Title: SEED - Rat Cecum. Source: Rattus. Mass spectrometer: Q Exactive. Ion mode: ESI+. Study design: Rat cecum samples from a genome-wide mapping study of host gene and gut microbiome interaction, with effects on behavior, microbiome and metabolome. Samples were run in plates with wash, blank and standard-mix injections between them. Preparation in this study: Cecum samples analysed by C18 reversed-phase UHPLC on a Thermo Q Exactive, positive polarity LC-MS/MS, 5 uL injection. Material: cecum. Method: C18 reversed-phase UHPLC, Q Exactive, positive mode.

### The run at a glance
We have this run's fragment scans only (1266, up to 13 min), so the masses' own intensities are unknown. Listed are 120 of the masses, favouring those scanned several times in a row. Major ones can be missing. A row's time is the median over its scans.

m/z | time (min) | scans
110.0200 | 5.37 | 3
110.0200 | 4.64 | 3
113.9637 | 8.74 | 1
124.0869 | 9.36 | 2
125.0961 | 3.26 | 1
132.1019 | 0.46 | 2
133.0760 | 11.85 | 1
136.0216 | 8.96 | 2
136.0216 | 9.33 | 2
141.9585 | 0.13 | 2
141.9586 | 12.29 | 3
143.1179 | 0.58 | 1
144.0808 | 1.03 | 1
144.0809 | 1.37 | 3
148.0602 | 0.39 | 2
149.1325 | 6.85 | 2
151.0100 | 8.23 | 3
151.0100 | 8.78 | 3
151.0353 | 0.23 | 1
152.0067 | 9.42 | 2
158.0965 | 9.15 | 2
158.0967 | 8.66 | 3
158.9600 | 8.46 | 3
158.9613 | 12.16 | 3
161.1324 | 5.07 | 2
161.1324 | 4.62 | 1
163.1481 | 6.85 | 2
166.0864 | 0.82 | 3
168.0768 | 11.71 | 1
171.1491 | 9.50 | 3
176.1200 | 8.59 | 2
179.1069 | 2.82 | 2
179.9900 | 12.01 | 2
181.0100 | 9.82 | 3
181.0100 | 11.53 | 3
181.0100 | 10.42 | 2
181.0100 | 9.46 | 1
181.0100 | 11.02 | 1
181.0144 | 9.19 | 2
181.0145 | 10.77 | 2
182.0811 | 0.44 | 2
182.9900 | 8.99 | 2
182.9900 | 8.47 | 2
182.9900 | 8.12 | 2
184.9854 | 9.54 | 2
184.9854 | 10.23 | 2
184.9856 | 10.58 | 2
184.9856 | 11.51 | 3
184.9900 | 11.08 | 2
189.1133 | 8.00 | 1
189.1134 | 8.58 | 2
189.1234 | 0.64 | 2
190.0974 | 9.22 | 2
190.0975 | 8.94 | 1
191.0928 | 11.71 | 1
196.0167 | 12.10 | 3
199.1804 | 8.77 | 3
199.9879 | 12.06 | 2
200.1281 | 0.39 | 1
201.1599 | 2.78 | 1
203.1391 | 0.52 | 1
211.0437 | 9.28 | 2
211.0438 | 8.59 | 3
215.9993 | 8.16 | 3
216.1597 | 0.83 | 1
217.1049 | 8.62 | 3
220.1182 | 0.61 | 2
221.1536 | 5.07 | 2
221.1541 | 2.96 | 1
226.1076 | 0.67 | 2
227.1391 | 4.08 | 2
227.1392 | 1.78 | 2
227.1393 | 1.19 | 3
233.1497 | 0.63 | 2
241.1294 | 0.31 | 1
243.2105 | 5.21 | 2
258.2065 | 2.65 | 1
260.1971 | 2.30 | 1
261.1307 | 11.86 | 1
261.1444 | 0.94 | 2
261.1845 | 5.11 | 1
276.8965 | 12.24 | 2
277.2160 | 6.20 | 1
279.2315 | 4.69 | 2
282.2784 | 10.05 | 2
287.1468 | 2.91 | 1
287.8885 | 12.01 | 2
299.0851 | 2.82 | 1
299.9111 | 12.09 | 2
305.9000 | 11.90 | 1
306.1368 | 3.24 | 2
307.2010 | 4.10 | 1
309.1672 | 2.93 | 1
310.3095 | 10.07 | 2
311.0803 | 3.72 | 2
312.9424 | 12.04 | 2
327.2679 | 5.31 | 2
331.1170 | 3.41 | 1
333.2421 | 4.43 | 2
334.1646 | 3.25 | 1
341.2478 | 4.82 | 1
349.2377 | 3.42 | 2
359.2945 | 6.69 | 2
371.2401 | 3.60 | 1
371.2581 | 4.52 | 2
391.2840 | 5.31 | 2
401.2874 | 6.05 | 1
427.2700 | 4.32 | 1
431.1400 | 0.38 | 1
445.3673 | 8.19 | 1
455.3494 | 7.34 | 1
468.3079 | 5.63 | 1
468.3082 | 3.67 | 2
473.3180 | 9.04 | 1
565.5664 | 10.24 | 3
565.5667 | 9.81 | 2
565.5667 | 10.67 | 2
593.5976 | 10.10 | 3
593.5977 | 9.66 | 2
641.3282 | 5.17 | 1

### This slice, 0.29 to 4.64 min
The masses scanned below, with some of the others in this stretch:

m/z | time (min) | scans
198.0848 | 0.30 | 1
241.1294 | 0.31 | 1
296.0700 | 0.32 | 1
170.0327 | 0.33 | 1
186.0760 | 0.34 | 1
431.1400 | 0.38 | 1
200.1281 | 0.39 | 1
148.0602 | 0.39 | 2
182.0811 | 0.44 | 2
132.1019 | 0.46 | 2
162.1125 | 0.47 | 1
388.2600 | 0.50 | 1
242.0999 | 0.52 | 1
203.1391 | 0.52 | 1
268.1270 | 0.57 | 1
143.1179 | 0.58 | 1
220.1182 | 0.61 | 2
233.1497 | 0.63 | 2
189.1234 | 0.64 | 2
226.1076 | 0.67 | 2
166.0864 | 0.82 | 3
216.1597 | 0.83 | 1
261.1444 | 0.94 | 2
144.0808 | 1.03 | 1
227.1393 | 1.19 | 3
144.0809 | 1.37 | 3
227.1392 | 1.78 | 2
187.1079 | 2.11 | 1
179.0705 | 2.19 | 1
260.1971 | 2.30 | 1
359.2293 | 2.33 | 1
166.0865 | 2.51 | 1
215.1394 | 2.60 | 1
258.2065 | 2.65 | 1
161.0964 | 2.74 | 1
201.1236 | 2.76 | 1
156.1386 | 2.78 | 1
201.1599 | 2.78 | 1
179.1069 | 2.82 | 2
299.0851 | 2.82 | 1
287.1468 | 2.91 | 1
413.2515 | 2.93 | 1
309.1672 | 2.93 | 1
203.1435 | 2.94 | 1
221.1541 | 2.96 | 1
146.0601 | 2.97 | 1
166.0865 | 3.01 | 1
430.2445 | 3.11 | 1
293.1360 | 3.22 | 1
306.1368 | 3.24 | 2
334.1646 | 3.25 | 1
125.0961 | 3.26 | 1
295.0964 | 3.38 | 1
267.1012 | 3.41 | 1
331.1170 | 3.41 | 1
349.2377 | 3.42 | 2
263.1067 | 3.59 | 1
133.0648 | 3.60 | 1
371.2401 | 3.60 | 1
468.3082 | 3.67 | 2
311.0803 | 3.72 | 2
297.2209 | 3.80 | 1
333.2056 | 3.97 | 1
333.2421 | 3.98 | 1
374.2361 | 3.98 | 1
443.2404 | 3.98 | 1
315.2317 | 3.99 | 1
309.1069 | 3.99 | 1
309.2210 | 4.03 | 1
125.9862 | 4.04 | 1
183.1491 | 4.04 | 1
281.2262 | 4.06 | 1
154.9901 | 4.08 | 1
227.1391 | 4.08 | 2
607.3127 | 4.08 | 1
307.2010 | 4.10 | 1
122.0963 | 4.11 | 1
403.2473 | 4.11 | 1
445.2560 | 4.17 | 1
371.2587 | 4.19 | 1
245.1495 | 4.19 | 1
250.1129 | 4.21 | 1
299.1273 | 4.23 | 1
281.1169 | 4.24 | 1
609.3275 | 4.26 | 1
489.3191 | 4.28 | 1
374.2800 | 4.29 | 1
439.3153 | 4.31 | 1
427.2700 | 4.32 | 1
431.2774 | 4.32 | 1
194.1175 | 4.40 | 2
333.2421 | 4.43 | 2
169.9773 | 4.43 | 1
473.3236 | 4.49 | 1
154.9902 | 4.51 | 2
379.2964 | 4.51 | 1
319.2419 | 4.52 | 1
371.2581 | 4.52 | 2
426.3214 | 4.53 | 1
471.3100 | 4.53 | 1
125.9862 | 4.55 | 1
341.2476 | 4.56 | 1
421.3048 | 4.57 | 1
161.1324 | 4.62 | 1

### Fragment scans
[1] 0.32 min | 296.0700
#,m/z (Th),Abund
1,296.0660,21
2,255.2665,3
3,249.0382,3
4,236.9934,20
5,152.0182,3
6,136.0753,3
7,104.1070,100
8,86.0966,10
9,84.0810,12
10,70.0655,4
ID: Tentative formulas, best first: C12H14N3O4S+ 0.90. The first would be C12H13N3O4S as [M+H]+. Assuming C12H14N3O4S+: fragments: 84.0810 C5H10N+, 70.0655 C4H8N+. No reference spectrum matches.

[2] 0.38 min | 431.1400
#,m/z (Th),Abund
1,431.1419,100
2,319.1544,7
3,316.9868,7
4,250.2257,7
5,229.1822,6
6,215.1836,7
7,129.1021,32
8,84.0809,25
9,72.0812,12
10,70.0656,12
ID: Small ions: 129.1021 C6H13N2O+, 84.0809 C5H10N+, 72.0812 C4H10N+, 70.0656 C4H8N+. Often a marker: 84.0809 (lysine or pipecolate immonium), 70.0656 (proline immonium); isomers are possible. Tentative formulas, best first: C19H28ClN2O5S+ 0.09. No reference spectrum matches.

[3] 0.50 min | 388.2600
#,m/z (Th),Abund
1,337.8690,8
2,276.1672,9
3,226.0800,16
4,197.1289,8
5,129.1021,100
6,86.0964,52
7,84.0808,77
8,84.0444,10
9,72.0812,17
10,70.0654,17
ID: Small ions: 129.1021 C6H13N2O+, 86.0964 C5H12N+, 84.0808 C5H10N+, 84.0444 C4H6NO+, 72.0812 C4H10N+, 70.0654 C4H8N+. Often a marker: 86.0964 (leucine or isoleucine immonium), 84.0808 (lysine or pipecolate immonium), 70.0654 (proline immonium); isomers are possible. Tentative formulas, best first: C22H34N3O3+ 0.17. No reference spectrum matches.

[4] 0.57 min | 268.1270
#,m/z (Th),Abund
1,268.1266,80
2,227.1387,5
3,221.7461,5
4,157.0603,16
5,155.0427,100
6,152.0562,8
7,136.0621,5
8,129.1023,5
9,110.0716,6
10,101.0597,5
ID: Ion C10H19N3NaO4+, likely [M+Na]+ of C10H19N3O4; structure open. (p = 0.83). Likely class: Carboxylic acids and derivatives. This scan alone may not settle the call.
Fragment ions:
  101.0597: C5H9O2+
  110.0716: C5H8N3+
  129.1023: C6H13N2O+
  155.0427: C4H8N2NaO3+
  157.0603: C6H9N2O3+
  268.1266: C10H19N3NaO4+ precursor
Possible structures for C10H19N3O4 [M+Na]+ (probability):
  0.07 Ile-Asn, CCC(C)C(N)C(=O)NC(CC(N)=O)C(=O)O
  0.04 leucylasparagine, CC(C)CC(N)C(=O)NC(CC(N)=O)C(=O)O
  0.89 something else

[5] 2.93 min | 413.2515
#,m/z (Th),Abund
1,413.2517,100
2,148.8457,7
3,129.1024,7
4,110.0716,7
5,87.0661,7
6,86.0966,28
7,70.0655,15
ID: Small ions: 129.1024 C6H13N2O+, 110.0716 C5H8N3+, 86.0966 C5H12N+, 70.0655 C4H8N+. Often a marker: 110.0716 (histidine immonium), 86.0966 (leucine or isoleucine immonium), 70.0655 (proline immonium); isomers are possible. No formula scored well. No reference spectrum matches.

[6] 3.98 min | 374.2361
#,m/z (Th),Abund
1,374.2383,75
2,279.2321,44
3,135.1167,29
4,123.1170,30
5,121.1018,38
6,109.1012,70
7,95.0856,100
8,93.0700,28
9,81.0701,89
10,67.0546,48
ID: Tentative formulas, best first: C19H36NO4S+ 0.89. The first would be C19H35NO4S as [M+H]+. Assuming C19H36NO4S+: peaks explained: 279.2321 C18H31O2+, 135.1167 C10H15+, 123.1170 C9H15+, 121.1018 C9H13+, 109.1012 C8H13+, 95.0856 C7H11+, 93.0700 C7H9+, 81.0701 C6H9+, 67.0546 C5H7+. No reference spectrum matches.

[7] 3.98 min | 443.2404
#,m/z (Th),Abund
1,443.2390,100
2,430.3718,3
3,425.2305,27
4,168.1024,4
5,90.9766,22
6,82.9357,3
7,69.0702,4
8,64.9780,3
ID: Ion formula C24H36NaO6+; adduct and structure open. This scan alone may not settle the call.

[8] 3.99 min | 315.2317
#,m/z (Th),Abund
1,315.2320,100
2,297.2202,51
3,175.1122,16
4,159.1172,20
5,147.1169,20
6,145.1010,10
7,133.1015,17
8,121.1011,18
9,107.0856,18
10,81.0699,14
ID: Ion formula C21H31O2+; adduct and structure open. (p = 1.00).
Fragment ions:
  81.0699: C6H9+
  107.0856: C8H11+
  121.1011: C9H13+
  133.1015: C10H13+
  145.1010: C11H13+
  147.1169: C11H15+
  159.1172: C12H15+
  175.1122: C12H15O+
  315.2320: C21H31O2+ precursor

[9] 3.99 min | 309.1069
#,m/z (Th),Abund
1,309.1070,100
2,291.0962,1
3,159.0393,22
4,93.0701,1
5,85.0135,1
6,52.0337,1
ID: Small ions: 93.0701 C7H9+. No formula scored well. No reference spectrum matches.

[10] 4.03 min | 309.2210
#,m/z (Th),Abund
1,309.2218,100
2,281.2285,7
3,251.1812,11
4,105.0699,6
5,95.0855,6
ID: Ion formula C22H29O+; adduct and structure open. Another ion of the same compound would help confirm this.

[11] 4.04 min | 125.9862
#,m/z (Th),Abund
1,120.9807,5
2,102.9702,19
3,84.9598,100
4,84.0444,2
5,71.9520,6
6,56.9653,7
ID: Probably not a sample metabolite as such: calcium adduct ion, CaC3H4NO2+. (p = 0.65)

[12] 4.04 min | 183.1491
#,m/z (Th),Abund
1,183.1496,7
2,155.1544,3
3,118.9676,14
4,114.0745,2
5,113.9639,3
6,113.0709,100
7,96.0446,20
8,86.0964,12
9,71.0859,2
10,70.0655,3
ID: Ion C10H19N2O+, likely [M+H]+ of C10H18N2O; structure open. (p = 0.84).
Fragment ions:
  86.0964: C5H12N+ loss of C5H7NO
  96.0446: C5H6NO+ loss of C5H13N
  113.0709: C5H9N2O+ loss of C5H10
  183.1496: C10H19N2O+ precursor

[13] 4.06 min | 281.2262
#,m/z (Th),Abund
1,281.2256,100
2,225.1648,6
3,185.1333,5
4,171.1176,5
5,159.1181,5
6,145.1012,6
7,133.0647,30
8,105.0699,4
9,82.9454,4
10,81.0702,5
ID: Ion formula C21H29+; adduct and structure open. This scan alone may not settle the call.

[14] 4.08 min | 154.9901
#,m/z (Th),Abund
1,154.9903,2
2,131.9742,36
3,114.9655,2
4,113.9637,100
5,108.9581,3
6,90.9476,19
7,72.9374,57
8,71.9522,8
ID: Likely inorganic or metal-containing ion. (p = 0.80)

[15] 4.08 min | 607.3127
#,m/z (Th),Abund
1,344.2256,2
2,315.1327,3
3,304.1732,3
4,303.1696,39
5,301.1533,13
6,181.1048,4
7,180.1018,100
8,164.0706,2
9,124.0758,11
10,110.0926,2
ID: Tentative composition C33H43N4O7+. (p = 0.89).
Fragment ions:
  124.0758: C7H10NO+
  180.1018: C10H14NO2+
  303.1696: C17H23N2O3+

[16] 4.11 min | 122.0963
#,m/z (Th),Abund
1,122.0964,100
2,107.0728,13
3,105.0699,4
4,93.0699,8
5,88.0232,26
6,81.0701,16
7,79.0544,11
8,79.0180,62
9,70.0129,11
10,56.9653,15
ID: Ion C8H12N+, likely [M+H]+ of C8H11N; structure open.

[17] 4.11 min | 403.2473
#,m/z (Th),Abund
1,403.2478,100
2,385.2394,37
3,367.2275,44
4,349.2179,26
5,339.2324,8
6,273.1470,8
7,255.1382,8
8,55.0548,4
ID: Tentatively Gamabufotalin, CC12CCC(O)CC1CCC1C2C(O)CC2(C)C(c3ccc(=O)oc3)CCC12O or a related isomer (C24H34O5, [M+H]+).

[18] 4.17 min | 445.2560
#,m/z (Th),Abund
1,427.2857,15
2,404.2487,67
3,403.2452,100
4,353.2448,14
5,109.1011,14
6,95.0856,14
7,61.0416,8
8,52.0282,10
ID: Neutral losses: C2H2O to 403.2452. Small ions: 109.1011 C8H13+, 95.0856 C7H11+. No formula scored well. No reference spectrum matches.

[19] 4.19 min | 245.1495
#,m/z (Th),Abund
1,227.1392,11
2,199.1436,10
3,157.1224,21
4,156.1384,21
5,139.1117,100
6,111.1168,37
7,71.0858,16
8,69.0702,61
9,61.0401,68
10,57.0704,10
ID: Tentatively 2-(carbamoylcarbamoyl)-2-ethyl-3-methylhexanoic acid, CCCC(C)C(CC)(C(=O)O)C(=O)NC(N)=O (C11H20N2O4, [M+H]+). (p = 0.67).
Fragment ions:
  57.0704: C4H9+
  69.0702: C5H9+
  71.0858: C5H11+
  111.1168: C8H15+
  139.1117: C9H15O+
  156.1384: C9H18NO+ loss of C2H3NO3
  157.1224: C9H17O2+ loss of C2H4N2O2
  199.1436: C10H19N2O2+ loss of CH2O2
  227.1392: C11H19N2O3+ loss of H2O
Possible structures for C11H20N2O4 [M+H]+ (probability):
  0.67 2-(carbamoylcarbamoyl)-2-ethyl-3-methylhexanoic acid, CCCC(C)C(CC)(C(=O)O)C(=O)NC(N)=O
  0.33 something else

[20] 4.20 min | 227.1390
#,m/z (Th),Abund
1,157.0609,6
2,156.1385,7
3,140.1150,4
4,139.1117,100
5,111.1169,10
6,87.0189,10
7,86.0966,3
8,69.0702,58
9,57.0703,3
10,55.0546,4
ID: Tentatively pentobarbital, CCCC(C)C1(CC)C(=O)NC(=O)NC1=O (C11H18N2O3, [M+H]+). (p = 0.66).
Fragment ions:
  69.0702: C5H9+
  87.0189: C2H3N2O2+
  111.1169: C8H15+
  139.1117: C9H15O+ loss of C2H4N2O2
  156.1385: C9H18NO+ loss of C2HNO2
  157.0609: C6H9N2O3+ loss of C5H10
Possible structures for C11H18N2O3 [M+H]+ (probability):
  0.66 pentobarbital, CCCC(C)C1(CC)C(=O)NC(=O)NC1=O
  0.20 Amobarbital, CCC1(CCC(C)C)C(=O)N=C(O)NC1=O
  0.14 something else

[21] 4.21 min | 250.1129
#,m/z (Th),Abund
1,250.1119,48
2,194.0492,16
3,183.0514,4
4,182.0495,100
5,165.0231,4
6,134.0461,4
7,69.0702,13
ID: Tentatively N-(3-methylbut-2-enyl)-2-methylsulfanyl-7H-purin-6-amine, CSc1nc(NCC=C(C)C)c2[nH]cnc2n1 (C11H15N5S, [M+H]+). (p = 0.62).
Fragment ions:
  69.0702: C5H9+
  182.0495: C6H8N5S+ loss of C5H8
  194.0492: C7H8N5S+ loss of C4H8
  250.1119: C11H16N5S+ precursor
Possible structures for C11H15N5S [M+H]+ (probability):
  0.62 N-(3-methylbut-2-enyl)-2-methylsulfanyl-7H-purin-6-amine, CSc1nc(NCC=C(C)C)c2[nH]cnc2n1
  0.38 something else

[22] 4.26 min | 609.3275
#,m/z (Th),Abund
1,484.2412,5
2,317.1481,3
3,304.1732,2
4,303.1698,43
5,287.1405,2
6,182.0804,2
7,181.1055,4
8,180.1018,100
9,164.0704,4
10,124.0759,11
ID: Ion C33H45N4O7+, likely [M+H]+ of C33H44N4O7; structure open. (p = 0.87).
Fragment ions:
  124.0759: C7H10NO+
  180.1018: C10H14NO2+
  303.1698: C17H23N2O3+

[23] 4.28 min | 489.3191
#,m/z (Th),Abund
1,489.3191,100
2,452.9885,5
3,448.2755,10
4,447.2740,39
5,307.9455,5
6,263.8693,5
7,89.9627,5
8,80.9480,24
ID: Tentative composition C29H45O6+. This scan alone may not settle the call.

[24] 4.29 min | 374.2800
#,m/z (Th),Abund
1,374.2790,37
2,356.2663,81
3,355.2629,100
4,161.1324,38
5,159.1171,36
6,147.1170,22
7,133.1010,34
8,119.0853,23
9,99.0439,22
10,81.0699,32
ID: Small ions: 161.1324 C12H17+, 159.1171 C12H15+, 147.1170 C11H15+, 133.1010 C10H13+, 119.0853 C9H11+, 99.0439 C5H7O2+, 81.0699 C6H9+. No formula scored well. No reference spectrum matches.

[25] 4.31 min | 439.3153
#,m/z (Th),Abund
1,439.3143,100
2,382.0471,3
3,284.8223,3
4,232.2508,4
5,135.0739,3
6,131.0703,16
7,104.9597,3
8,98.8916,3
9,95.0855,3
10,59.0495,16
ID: Small ions: 131.0703 C6H11O3+, 95.0855 C7H11+, 59.0495 C3H7O+. No formula scored well. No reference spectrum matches.

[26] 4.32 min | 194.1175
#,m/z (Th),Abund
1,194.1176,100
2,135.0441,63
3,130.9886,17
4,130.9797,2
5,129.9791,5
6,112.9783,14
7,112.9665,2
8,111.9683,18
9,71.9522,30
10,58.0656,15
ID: Ion C11H16NO2+, likely [M]+ of C11H16NO2; structure open.

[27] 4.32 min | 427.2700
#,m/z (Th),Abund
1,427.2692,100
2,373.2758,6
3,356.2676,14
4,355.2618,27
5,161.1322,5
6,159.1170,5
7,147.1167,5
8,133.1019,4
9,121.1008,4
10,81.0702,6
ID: Small ions: 161.1322 C12H17+, 159.1170 C12H15+, 147.1167 C11H15+, 121.1008 C9H13+, 81.0702 C6H9+. No formula scored well. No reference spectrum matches.

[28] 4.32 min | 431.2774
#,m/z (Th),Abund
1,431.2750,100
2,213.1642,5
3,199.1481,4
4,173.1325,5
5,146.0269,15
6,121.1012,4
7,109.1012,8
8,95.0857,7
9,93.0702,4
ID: Tentative composition C24H40NaO5+. Another ion of the same compound would help confirm this. (p = 0.64).
Fragment ions:
  93.0702: C7H9+
  95.0857: C7H11+
  109.1012: C8H13+
  121.1012: C9H13+
  173.1325: C13H17+
  199.1481: C15H19+
  213.1642: C16H21+
  431.2750: C24H40NaO5+ precursor

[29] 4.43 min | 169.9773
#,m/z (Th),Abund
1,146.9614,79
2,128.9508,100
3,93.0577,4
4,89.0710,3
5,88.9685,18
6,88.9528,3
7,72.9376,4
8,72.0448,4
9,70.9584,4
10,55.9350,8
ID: Likely inorganic or metal-containing ion. (p = 0.80)

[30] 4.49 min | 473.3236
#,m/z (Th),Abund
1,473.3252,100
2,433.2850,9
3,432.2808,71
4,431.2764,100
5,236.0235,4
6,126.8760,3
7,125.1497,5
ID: Tentatively CC(C)OC(=O)CCC(C)C1CCC2C3C(O)CC4CC(O)CCC4(C)C3CC(O)C12C or a related isomer (C27H46O5, [M+Na]+). (p = 0.51).
Fragment ions:
  431.2764: C24H40NaO5+ loss of C3H6
  473.3252: C27H46NaO5+ precursor
Possible structures for C27H46O5 [M+Na]+ (probability):
  0.21 CC(C)OC(=O)CCC(C)C1CCC2C3C(O)CC4CC(O)CCC4(C)C3CC(O)C12C
  0.20 CC(C)OC(=O)CCC(C)C1CCC2C3C(O)C(O)C4CC(O)CCC4(C)C3CCC12C
  0.04 CC(C)OC1CC2CC(O)CCC2(C)C2CC(O)C3(C)C(C(C)CCC(=O)O)CCC3C12
  0.55 something else

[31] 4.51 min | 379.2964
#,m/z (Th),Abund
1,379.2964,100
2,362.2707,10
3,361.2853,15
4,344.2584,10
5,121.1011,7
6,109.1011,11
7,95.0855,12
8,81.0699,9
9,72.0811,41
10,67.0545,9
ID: Ion C22H39N2O3+, likely [M+H]+ of C22H38N2O3; structure open. (p = 0.80).
Fragment ions:
  67.0545: C5H7+
  72.0811: C4H10N+
  81.0699: C6H9+
  95.0855: C7H11+
  109.1011: C8H13+
  121.1011: C9H13+
  344.2584: C22H34NO2+ loss of H2O + NH3
  361.2853: C22H37N2O2+ loss of H2O
  379.2964: C22H39N2O3+ precursor

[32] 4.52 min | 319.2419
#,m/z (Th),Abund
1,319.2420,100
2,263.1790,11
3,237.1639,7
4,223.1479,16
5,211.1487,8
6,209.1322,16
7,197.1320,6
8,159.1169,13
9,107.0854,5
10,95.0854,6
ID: Tentative composition C24H31+. (p = 0.77).
Fragment ions:
  95.0854: C7H11+
  107.0854: C8H11+
  159.1169: C12H15+
  197.1320: C15H17+
  209.1322: C16H17+
  211.1487: C16H19+
  223.1479: C17H19+ loss of C7H12
  237.1639: C18H21+ loss of C6H10
  263.1790: C20H23+ loss of C4H8
  319.2420: C24H31+ precursor

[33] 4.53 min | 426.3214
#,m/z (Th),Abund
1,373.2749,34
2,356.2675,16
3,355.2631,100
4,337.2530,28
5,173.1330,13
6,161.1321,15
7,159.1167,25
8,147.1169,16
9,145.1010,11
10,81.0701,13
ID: Likely Muricholic acid, CC(CCC(=O)O)C1CCC2C3C(O)C(O)C4CC(O)CCC4(C)C3CCC12C (C24H40O5, [M+NH4]+). (p = 0.73).
Fragment ions:
  81.0701: C6H9+
  145.1010: C11H13+
  147.1169: C11H15+
  159.1167: C12H15+
  161.1321: C12H17+
  173.1330: C13H17+
  337.2530: C24H33O+
  355.2631: C24H35O2+
  373.2749: C24H37O3+ loss of 2 H2O + NH3
Possible structures for C24H40O5 [M+NH4]+ (probability):
  0.73 Muricholic acid, CC(CCC(=O)O)C1CCC2C3C(O)C(O)C4CC(O)CCC4(C)C3CCC12C
  0.05 CC(CCC(=O)O)C1CCC2C3C(O)CC4CC(O)CCC4(C)C3C(O)CC12C
  0.22 something else

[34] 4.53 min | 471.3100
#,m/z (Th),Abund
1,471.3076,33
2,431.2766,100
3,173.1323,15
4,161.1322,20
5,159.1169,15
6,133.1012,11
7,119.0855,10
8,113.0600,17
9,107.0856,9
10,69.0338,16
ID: Tentative composition C29H43O5+.

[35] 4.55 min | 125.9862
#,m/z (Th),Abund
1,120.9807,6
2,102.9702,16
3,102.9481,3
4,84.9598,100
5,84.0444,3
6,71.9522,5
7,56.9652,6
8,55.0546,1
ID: Probably not a sample metabolite as such: calcium adduct ion, CaC3H4NO2+. (p = 0.65)

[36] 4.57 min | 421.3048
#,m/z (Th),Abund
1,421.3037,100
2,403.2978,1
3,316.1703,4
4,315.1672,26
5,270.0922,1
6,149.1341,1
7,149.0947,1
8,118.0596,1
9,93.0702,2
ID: Tentative composition C24H41N2O4+. This scan alone may not settle the call.

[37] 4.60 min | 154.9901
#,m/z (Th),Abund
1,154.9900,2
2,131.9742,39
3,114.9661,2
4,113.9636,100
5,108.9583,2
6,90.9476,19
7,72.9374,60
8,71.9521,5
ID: Likely inorganic or metal-containing ion. (p = 0.80)

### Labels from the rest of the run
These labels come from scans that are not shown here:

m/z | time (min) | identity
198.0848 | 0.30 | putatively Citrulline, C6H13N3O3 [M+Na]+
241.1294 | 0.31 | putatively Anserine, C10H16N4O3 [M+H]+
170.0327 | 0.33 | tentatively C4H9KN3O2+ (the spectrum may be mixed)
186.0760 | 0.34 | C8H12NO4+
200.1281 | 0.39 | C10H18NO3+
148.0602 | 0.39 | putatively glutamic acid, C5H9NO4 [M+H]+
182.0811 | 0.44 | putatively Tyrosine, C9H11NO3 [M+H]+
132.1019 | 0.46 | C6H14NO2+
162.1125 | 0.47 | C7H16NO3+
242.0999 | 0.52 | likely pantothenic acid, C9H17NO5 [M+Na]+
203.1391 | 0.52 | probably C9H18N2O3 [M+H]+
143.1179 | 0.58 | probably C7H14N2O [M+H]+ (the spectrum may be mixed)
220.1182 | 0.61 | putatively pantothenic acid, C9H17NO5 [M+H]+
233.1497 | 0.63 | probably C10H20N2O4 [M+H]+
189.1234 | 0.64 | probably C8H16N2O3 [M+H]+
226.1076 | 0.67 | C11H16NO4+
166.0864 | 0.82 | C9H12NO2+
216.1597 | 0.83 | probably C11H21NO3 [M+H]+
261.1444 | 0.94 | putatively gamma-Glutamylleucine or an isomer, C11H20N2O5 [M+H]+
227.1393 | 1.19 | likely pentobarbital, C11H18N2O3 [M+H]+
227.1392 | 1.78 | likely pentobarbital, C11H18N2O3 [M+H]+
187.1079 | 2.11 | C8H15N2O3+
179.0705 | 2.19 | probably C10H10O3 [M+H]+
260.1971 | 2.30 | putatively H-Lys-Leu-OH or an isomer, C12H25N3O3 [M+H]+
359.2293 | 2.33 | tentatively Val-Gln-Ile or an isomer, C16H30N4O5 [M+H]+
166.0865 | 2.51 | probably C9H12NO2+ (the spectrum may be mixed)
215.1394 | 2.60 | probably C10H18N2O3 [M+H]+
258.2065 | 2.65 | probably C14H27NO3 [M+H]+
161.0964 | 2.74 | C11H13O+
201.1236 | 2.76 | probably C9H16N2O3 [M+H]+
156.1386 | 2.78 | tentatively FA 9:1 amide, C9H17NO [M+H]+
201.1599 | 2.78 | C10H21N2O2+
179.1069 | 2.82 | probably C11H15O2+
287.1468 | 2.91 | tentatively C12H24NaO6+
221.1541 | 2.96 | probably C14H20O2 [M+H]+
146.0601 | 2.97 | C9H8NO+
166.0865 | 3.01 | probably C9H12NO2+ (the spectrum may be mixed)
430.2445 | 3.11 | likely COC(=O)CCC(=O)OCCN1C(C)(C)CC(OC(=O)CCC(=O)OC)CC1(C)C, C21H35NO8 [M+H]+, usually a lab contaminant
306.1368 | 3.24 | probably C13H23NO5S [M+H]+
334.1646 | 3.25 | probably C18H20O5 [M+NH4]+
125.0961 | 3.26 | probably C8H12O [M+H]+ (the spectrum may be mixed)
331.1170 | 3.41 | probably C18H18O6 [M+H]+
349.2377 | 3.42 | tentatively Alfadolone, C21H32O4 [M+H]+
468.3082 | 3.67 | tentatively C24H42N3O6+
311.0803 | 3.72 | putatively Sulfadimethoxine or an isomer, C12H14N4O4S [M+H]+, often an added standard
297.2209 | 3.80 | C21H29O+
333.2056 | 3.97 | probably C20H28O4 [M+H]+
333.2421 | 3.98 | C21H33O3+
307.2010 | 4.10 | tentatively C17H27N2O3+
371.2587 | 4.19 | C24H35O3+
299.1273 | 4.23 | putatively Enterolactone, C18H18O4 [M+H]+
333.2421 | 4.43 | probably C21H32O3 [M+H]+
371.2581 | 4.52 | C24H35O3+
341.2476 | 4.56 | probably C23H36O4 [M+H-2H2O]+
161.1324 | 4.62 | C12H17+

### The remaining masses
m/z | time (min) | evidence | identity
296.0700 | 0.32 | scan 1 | not assigned
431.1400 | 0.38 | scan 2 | not assigned
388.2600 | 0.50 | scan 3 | not assigned
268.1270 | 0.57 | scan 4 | probably C10H19N3O4 [M+Na]+
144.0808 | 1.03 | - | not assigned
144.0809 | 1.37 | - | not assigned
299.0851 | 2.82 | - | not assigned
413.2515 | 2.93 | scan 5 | not assigned
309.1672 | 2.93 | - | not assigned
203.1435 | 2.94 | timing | probably [M+H-H2O]+ of the molecule that gives 221.1541 (C14H20O2)
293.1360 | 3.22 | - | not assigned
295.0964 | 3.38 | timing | probably [M+H-2H2O]+ of the molecule that gives 331.1170 (C18H18O6)
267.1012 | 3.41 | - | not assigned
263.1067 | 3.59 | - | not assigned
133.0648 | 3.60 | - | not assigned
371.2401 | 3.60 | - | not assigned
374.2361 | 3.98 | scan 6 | not assigned
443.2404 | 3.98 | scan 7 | probably C24H36NaO6+
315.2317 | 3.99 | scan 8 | C21H31O2+
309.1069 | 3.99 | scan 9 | not assigned
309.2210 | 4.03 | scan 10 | probably C22H29O+
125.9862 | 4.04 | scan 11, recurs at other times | probably a calcium adduct ion (perhaps background, or a peak's tail)
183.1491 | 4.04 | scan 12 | probably C10H18N2O [M+H]+
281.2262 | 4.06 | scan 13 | probably C21H29+
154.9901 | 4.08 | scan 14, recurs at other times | probably an inorganic or metal-containing ion (perhaps background, or a peak's tail)
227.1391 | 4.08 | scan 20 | tentatively pentobarbital, C11H18N2O3 [M+H]+
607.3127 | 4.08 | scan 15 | tentatively C33H43N4O7+
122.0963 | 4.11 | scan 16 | probably C8H11N [M+H]+
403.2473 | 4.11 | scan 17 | tentatively Gamabufotalin or an isomer, C24H34O5 [M+H]+
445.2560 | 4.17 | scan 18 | not assigned
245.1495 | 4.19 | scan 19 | tentatively 2-(carbamoylcarbamoyl)-2-ethyl-3-methylhexanoic acid, C11H20N2O4 [M+H]+
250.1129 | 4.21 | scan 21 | tentatively N-(3-methylbut-2-enyl)-2-methylsulfanyl-7H-purin-6-amine, C11H15N5S [M+H]+
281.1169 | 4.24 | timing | probably [M+H-H2O]+ of the molecule that gives 299.1273 (putatively Enterolactone)
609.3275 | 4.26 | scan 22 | probably C33H44N4O7 [M+H]+
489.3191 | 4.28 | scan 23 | tentatively C29H45O6+
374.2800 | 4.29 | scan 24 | not assigned
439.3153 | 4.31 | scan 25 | not assigned
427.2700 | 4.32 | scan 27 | not assigned
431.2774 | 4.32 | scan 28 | tentatively C24H40NaO5+
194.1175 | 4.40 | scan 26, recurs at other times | probably C11H16NO2 [M]+ (perhaps background, or a peak's tail)
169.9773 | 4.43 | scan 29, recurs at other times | probably an inorganic or metal-containing ion (perhaps background, or a peak's tail)
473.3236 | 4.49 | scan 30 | tentatively CC(C)OC(=O)CCC(C)C1CCC2C3C(O)CC4CC(O)CCC4(C)C3CC(O)C12C or an isomer, C27H46O5 [M+Na]+
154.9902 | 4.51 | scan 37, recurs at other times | probably an inorganic or metal-containing ion (perhaps background, or a peak's tail)
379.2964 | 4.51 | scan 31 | probably C22H38N2O3 [M+H]+
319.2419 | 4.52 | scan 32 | tentatively C24H31+
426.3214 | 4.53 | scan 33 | likely Muricholic acid, C24H40O5 [M+NH4]+
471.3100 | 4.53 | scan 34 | tentatively C29H43O5+
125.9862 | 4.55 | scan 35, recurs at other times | probably a calcium adduct ion (perhaps background, or a peak's tail)
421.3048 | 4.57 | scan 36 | tentatively C24H41N2O4+

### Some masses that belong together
- At 2.96 min, 2 masses probably come from one molecule, C14H20O2: 221.1541 [M+H]+ and 203.1435 [M+H-H2O]+.
- At 3.41 min, 2 masses probably come from one molecule, C18H18O6: 331.1170 [M+H]+ and 295.0964 [M+H-2H2O]+.
- At 4.23 min, 2 masses probably come from one molecule, putatively Enterolactone (C18H18O4): 299.1273 [M+H]+ and 281.1169 [M+H-H2O]+.